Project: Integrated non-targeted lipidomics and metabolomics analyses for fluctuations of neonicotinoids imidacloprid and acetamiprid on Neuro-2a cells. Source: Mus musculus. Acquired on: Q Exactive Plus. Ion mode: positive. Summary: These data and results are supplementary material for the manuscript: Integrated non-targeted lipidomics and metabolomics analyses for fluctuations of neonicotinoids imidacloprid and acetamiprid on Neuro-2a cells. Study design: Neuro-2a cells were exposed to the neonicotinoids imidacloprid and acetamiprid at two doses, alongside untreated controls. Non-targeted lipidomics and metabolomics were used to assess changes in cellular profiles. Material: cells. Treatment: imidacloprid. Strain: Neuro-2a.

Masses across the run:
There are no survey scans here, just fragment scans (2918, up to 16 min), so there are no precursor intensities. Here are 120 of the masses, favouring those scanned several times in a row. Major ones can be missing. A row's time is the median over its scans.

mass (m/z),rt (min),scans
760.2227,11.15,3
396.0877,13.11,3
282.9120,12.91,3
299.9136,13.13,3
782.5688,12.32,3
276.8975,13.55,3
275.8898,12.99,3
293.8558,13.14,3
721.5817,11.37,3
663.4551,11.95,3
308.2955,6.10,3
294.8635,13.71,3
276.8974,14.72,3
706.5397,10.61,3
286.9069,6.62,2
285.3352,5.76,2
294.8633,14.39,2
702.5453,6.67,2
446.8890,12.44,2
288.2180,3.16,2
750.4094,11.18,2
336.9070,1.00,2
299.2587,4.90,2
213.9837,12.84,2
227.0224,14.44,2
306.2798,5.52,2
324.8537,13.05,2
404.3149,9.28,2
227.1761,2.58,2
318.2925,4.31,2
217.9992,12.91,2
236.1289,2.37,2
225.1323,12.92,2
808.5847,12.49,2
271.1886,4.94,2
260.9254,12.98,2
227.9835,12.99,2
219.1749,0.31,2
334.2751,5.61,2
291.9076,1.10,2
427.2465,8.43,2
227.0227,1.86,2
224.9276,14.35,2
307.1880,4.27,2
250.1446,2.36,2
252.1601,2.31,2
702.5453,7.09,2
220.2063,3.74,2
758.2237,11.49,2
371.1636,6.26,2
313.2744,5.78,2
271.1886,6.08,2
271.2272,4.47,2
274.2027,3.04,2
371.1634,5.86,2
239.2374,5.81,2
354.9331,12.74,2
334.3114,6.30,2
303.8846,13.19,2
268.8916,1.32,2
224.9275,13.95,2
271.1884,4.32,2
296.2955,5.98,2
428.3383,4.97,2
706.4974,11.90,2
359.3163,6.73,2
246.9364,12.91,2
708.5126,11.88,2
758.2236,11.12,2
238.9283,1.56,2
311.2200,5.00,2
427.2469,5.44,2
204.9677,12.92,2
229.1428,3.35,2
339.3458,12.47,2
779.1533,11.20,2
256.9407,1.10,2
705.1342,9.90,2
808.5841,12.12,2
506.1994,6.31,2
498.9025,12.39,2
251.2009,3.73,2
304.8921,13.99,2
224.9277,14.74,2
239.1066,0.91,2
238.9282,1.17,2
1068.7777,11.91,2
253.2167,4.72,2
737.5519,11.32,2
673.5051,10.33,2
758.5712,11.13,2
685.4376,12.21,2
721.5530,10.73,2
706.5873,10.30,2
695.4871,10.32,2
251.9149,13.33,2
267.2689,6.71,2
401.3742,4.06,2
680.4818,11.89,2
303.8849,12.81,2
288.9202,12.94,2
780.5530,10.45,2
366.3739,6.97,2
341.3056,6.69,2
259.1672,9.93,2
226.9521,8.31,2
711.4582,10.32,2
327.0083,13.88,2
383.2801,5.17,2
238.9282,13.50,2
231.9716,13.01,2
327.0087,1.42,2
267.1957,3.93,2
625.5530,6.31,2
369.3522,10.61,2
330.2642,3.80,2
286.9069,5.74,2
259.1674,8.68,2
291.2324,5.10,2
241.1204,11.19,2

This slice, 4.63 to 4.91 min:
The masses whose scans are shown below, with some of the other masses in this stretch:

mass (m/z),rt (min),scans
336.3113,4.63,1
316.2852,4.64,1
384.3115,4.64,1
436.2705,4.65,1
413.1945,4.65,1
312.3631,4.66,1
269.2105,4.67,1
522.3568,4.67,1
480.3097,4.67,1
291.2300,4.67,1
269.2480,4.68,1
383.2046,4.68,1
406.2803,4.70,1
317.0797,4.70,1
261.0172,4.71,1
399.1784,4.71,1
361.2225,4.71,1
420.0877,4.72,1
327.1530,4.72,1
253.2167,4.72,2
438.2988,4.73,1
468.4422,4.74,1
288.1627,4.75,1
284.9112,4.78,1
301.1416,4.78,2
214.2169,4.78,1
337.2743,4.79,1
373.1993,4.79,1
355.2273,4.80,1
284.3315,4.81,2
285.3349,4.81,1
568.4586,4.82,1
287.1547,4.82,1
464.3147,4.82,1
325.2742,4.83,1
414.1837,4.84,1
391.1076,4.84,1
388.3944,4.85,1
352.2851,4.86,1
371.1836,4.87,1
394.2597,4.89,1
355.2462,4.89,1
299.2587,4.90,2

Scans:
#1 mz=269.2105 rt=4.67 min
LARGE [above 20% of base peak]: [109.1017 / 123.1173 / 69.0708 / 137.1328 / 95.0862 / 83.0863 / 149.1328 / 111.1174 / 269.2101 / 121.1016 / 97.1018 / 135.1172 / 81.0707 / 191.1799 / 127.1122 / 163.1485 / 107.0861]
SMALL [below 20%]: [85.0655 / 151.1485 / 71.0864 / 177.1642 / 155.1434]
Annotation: Fragments: 137.1328 C10H17+, 123.1173 C9H15+, 109.1017 C8H13+, 69.0708 C5H9+. The ion is C16H29O3+. Estimated probability 0.99.

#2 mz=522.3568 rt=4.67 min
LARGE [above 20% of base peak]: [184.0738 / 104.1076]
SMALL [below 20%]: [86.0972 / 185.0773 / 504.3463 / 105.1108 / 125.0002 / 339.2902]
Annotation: lysophosphatidylcholine; LPC 18:1; C26H52NO7P; [M+H]+. The chain is known only by its carbons and double bonds.

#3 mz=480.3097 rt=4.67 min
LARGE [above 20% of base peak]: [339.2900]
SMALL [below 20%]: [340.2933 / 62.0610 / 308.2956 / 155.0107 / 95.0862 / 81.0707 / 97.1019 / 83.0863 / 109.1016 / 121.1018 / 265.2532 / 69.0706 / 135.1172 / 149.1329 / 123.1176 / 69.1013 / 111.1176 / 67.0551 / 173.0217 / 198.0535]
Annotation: Lipid: LPE 18:1 (C23H46NO7P, [M+H]+).

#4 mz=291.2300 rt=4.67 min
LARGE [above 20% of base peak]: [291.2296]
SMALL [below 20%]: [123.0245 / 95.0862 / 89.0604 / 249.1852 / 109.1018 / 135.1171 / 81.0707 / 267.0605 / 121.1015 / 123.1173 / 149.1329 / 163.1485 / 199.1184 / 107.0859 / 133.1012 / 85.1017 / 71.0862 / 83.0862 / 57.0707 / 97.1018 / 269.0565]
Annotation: Small ions: 123.1173 C9H15+, 109.1018 C8H13+, 95.0862 C7H11+, 89.0604 C4H9O2+, 81.0707 C6H9+. Formula: undetermined. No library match.

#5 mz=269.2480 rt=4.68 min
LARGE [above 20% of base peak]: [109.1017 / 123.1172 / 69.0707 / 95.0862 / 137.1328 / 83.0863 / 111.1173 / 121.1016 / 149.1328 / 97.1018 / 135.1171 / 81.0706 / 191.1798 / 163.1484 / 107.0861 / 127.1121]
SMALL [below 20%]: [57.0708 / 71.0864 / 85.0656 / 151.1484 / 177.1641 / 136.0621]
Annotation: Ion C17H33O2+, likely [M+H]+ of C17H32O2; structure open. Estimated probability 0.86.
Ranked candidates for C17H32O2 [M+H]+:
  0.16 CC(O)CC1C(C)(O)CCC2C(C)(C)CCCC21C
  0.84 something else

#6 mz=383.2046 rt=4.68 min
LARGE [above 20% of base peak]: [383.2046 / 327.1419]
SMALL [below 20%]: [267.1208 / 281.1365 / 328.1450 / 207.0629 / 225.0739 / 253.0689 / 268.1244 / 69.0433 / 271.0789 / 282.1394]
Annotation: Neutral losses: C4H8 to 327.1419. [M+Na]+ of C18H32O7, probably Tributyl citrate, CCCCOC(=O)CC(O)(CC(=O)OCCCC)C(=O)OCCCC. Estimated probability 0.87. Likely class: Carboxylic acids and derivatives.
Ranked candidates for C18H32O7 [M+Na]+:
  0.87 Tributyl citrate, CCCCOC(=O)CC(O)(CC(=O)OCCCC)C(=O)OCCCC
  0.06 tris(2-methylpropyl) 2-hydroxypropane-1,2,3-tricarboxylate, CC(C)COC(=O)CC(O)(CC(=O)OCC(C)C)C(=O)OCC(C)C
  0.07 something else

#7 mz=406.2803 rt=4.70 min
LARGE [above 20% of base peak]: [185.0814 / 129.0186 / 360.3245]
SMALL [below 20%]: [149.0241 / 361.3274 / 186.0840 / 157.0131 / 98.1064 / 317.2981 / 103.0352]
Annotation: Tentatively CCCCCCOC(=O)C(O)(CC(=O)OCCCC)CC(=O)OCCCC or a related isomer (C20H36O7, [M+NH4]+). Estimated probability 0.52. Likely class: Carboxylic acids and derivatives.
Ranked candidates for C20H36O7 [M+NH4]+:
  0.41 CCCCCCOC(=O)C(O)(CC(=O)OCCCC)CC(=O)OCCCC
  0.07 CCCCCCOC(=O)CC(O)(CC(=O)OCCCC)C(=O)OCCCC (in silico)
  0.52 something else

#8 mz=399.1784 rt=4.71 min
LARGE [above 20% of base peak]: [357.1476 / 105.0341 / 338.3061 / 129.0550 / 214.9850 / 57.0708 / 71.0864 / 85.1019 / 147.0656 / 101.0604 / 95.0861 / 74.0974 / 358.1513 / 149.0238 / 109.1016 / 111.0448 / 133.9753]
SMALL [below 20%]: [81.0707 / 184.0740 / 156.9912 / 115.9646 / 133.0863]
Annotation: Elutes with scan 6, and together they fit one molecule, C18H32O7, as [M+Na]+ there and [M+K]+ here. That would make the ion C18H32KO7+.

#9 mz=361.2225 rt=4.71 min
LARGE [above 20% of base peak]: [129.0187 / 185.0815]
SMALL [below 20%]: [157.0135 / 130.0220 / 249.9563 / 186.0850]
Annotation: Comes out with scan 6, and together they fit one molecule, C18H32O7, as [M+Na]+ there and [M+H]+ here. Peaks explained: 185.0815 C9H13O4+, 157.0135 C6H5O5+, 129.0187 C5H5O4+. [M+H]+ of Tributyl citrate (C18H32O7); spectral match. CCCCOC(=O)CC(O)(CC(=O)OCCCC)C(=O)OCCCC Isomers are not excluded. (Organic acids and derivatives > Carboxylic acids and derivatives)

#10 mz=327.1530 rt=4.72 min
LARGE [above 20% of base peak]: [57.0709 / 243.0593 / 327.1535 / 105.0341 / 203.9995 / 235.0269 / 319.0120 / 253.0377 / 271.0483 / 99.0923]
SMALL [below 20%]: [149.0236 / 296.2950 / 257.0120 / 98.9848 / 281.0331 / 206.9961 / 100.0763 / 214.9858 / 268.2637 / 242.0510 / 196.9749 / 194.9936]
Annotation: Small ions: 100.0763 C5H10NO+, 99.0923 C5H11N2+, 57.0709 C4H9+. Tentative formulas, best first: C19H23N2OS+ 0.11. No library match.

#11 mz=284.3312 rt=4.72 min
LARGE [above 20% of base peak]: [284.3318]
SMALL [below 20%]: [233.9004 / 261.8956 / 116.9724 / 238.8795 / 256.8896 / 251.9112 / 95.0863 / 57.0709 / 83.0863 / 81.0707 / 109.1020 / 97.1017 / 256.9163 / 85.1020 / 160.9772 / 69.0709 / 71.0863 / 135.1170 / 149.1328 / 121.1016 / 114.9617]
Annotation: Reads as inorganic or metal-containing ion. A better scan would help confirm this. Estimated probability 0.78.

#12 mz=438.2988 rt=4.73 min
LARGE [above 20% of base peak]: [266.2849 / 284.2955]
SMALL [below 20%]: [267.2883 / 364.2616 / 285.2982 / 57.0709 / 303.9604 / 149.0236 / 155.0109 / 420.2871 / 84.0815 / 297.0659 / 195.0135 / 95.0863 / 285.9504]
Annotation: Assigned product ions: 284.2955 C18H38NO+, 266.2849 C18H36N+. Level 3: C21H44NO6P | [M+H]+ | LPE O-16:1 or isomer. The chain is known only by its carbons and double bonds. Compound class: ether lysophosphatidylethanolamine.

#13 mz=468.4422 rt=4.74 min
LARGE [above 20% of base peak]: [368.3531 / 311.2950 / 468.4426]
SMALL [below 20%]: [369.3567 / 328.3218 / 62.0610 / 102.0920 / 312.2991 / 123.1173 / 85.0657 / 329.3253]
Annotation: Likely CCCCCCCCCCCCCCCCCC(=O)OCCN1C(C)(C)CC(O)CC1(C)C or a close isomer (C29H57NO3, [M+H]+). Estimated probability 0.70.

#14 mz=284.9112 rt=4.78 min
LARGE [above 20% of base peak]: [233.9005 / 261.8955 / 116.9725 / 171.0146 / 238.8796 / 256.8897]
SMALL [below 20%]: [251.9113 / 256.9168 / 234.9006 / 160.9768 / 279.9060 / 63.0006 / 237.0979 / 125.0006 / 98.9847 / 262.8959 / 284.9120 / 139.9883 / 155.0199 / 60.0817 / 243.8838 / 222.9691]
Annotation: Reads as inorganic or metal-containing ion. Estimated probability 0.80.

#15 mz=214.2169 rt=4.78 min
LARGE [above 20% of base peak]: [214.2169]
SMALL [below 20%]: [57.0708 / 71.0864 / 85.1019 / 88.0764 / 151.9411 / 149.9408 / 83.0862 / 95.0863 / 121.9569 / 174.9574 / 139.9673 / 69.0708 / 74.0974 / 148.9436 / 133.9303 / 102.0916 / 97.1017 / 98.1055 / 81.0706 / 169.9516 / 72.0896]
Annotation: Ion C13H28NO+, likely [M+H]+ of C13H27NO; structure open. Estimated probability 0.94.

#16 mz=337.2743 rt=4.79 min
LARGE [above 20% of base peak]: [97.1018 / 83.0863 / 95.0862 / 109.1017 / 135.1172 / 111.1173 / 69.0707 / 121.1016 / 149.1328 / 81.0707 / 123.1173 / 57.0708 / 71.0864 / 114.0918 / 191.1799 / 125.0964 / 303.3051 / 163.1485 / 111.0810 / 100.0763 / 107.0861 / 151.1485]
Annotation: The ion is C21H37O3+. Estimated probability 0.99.

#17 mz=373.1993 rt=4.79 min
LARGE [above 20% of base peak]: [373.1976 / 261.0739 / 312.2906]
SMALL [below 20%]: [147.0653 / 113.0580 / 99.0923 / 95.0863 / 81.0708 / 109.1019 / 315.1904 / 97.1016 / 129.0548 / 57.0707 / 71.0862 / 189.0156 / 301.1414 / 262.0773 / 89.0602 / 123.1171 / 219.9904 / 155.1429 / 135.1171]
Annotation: Small ions: 109.1019 C8H13+, 99.0923 C5H11N2+, 97.1016 C7H13+, 95.0863 C7H11+, 81.0708 C6H9+. Formula: undetermined. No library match.

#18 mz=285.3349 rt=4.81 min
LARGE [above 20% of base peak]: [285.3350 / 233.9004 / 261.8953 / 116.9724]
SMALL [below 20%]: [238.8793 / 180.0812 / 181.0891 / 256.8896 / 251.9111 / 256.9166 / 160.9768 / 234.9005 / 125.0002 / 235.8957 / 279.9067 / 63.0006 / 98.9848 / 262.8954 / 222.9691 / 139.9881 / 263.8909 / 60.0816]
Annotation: Reads as inorganic or metal-containing ion. Estimated probability 0.80.

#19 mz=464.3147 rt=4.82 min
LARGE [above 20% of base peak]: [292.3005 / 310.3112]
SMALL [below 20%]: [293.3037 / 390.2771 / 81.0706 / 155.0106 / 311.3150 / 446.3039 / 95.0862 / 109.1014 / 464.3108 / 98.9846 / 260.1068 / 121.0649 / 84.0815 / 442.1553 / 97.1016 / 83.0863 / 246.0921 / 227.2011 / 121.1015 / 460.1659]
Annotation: [M+H]+ of C23H46NO6P. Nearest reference: LPE O-18:2; the fit is partial. Double-bond position and branching are not determined.

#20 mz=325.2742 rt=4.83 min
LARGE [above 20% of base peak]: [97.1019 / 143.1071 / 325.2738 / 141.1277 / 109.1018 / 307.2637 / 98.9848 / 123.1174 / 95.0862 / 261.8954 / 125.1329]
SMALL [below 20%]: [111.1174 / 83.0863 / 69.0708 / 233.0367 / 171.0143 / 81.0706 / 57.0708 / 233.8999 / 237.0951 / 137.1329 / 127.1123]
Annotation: Assigned product ions: 143.1071 C8H15O2+, 97.1019 C7H13+. The ion is C20H37O3+. Estimated probability 0.99.

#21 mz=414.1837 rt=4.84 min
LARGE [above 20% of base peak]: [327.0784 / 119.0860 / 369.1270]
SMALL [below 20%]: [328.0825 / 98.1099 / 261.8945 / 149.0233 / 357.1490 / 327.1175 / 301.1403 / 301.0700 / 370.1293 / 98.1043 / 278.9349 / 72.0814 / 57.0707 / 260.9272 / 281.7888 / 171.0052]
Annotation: Neutral losses: C2H7N to 369.1270. Small ions: 119.0860 C9H11+. Formula: undetermined. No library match.

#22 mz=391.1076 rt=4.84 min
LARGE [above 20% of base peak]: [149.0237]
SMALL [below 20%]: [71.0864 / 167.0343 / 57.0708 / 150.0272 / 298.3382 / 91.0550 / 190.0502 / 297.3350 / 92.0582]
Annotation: Small ions: 71.0864 C5H11+, 57.0708 C4H9+. Tentative formulas, best first: C17H19N4O5S+ 0.65. The first would be C17H18N4O5S as [M+H]+. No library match.

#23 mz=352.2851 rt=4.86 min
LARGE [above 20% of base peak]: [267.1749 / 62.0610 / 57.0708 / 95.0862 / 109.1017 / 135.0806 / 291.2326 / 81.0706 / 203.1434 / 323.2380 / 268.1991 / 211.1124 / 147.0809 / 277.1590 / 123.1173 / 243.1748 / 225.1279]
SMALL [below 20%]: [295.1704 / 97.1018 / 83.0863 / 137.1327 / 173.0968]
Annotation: Ion C21H38NO3+, likely [M+H]+ of C21H37NO3; structure open. Estimated probability 0.97.
Ranked candidates for C21H37NO3 [M+H]+:
  0.16 CCCCCc1cc(C)c(CCCCCCCCC(=O)NCCO)o1 (in silico)
  0.84 something else

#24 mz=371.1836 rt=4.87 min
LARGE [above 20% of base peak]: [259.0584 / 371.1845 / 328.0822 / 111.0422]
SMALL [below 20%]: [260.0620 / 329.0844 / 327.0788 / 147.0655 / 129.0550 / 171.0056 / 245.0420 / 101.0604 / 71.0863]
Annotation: Tentative composition C20H28NaO5+. Estimated probability 0.66.

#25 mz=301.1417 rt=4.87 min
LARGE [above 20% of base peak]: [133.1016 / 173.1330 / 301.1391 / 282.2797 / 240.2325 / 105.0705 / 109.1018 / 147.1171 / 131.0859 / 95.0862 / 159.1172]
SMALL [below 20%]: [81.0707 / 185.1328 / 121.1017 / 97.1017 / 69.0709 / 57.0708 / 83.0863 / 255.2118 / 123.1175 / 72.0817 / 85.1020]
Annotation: Small ions: 173.1330 C13H17+, 147.1171 C11H15+, 133.1016 C10H13+, 109.1018 C8H13+, 105.0705 C8H9+. Formula: undetermined. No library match.

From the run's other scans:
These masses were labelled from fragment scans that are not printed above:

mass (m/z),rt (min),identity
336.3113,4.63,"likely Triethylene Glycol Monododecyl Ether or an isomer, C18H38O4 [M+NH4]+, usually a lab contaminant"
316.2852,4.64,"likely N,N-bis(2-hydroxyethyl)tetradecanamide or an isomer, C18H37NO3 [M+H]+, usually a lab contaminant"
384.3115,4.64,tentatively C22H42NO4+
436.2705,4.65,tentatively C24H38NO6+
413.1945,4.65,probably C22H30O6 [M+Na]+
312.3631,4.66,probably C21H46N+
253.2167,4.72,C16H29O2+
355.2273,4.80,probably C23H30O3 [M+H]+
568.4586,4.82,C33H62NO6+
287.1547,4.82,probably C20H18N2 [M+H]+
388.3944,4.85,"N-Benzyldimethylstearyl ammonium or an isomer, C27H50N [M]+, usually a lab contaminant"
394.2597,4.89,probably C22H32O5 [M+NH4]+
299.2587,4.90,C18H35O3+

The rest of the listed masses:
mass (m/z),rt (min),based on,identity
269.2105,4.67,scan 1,C16H29O3+
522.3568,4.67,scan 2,"LPC 18:1, C26H52NO7P [M+H]+"
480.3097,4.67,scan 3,"LPE 18:1, C23H46NO7P [M+H]+"
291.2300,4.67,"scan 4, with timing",probably [M+Na]+ of the molecule that gives 269.2480 (C17H32O2)
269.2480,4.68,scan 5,probably C17H32O2 [M+H]+
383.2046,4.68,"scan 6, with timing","probably [M+Na]+ of the molecule that gives 361.2225 (putatively Tributyl citrate), usually a lab contaminant"
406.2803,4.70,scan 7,"tentatively CCCCCCOC(=O)C(O)(CC(=O)OCCCC)CC(=O)OCCCC or an isomer, C20H36O7 [M+NH4]+, usually a lab contaminant"
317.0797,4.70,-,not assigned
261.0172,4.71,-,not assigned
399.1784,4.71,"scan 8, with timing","probably [M+K]+ of the molecule that gives 361.2225 (putatively Tributyl citrate), usually a lab contaminant"
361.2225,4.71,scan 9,"putatively Tributyl citrate, C18H32O7 [M+H]+, usually a lab contaminant"
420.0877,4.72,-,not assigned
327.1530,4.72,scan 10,not assigned
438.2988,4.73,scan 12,"tentatively LPE O-16:1 or an isomer, C21H44NO6P [M+H]+"
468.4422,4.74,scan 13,"likely CCCCCCCCCCCCCCCCCC(=O)OCCN1C(C)(C)CC(O)CC1(C)C or an isomer, C29H57NO3 [M+H]+, usually a lab contaminant"
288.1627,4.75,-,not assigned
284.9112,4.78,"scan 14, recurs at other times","probably an inorganic or metal-containing ion (perhaps background, or a peak's tail)"
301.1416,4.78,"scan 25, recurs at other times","not assigned (perhaps background, or a peak's tail)"
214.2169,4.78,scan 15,probably C13H27NO [M+H]+
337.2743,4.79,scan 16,C21H37O3+
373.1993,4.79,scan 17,not assigned
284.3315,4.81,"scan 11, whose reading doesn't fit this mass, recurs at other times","not assigned (perhaps background, or a peak's tail)"
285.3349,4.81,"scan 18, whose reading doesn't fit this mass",not assigned
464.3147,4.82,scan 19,"tentatively LPE O-18:2 or an isomer, C23H46NO6P [M+H]+"
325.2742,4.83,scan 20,C20H37O3+
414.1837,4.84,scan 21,not assigned
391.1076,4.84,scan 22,not assigned
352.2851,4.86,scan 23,probably C21H37NO3 [M+H]+
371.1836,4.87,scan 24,tentatively C20H28NaO5+
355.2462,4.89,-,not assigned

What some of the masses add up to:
- At 4.68 min, 2 masses probably come from one molecule, C17H32O2: 269.2480 [M+H]+ and 291.2300 [M+Na]+.
- At 4.71 min, 3 masses probably come from one molecule, putatively Tributyl citrate (C18H32O7), usually a lab contaminant: 361.2225 [M+H]+, 383.2046 [M+Na]+ and 399.1784 [M+K]+.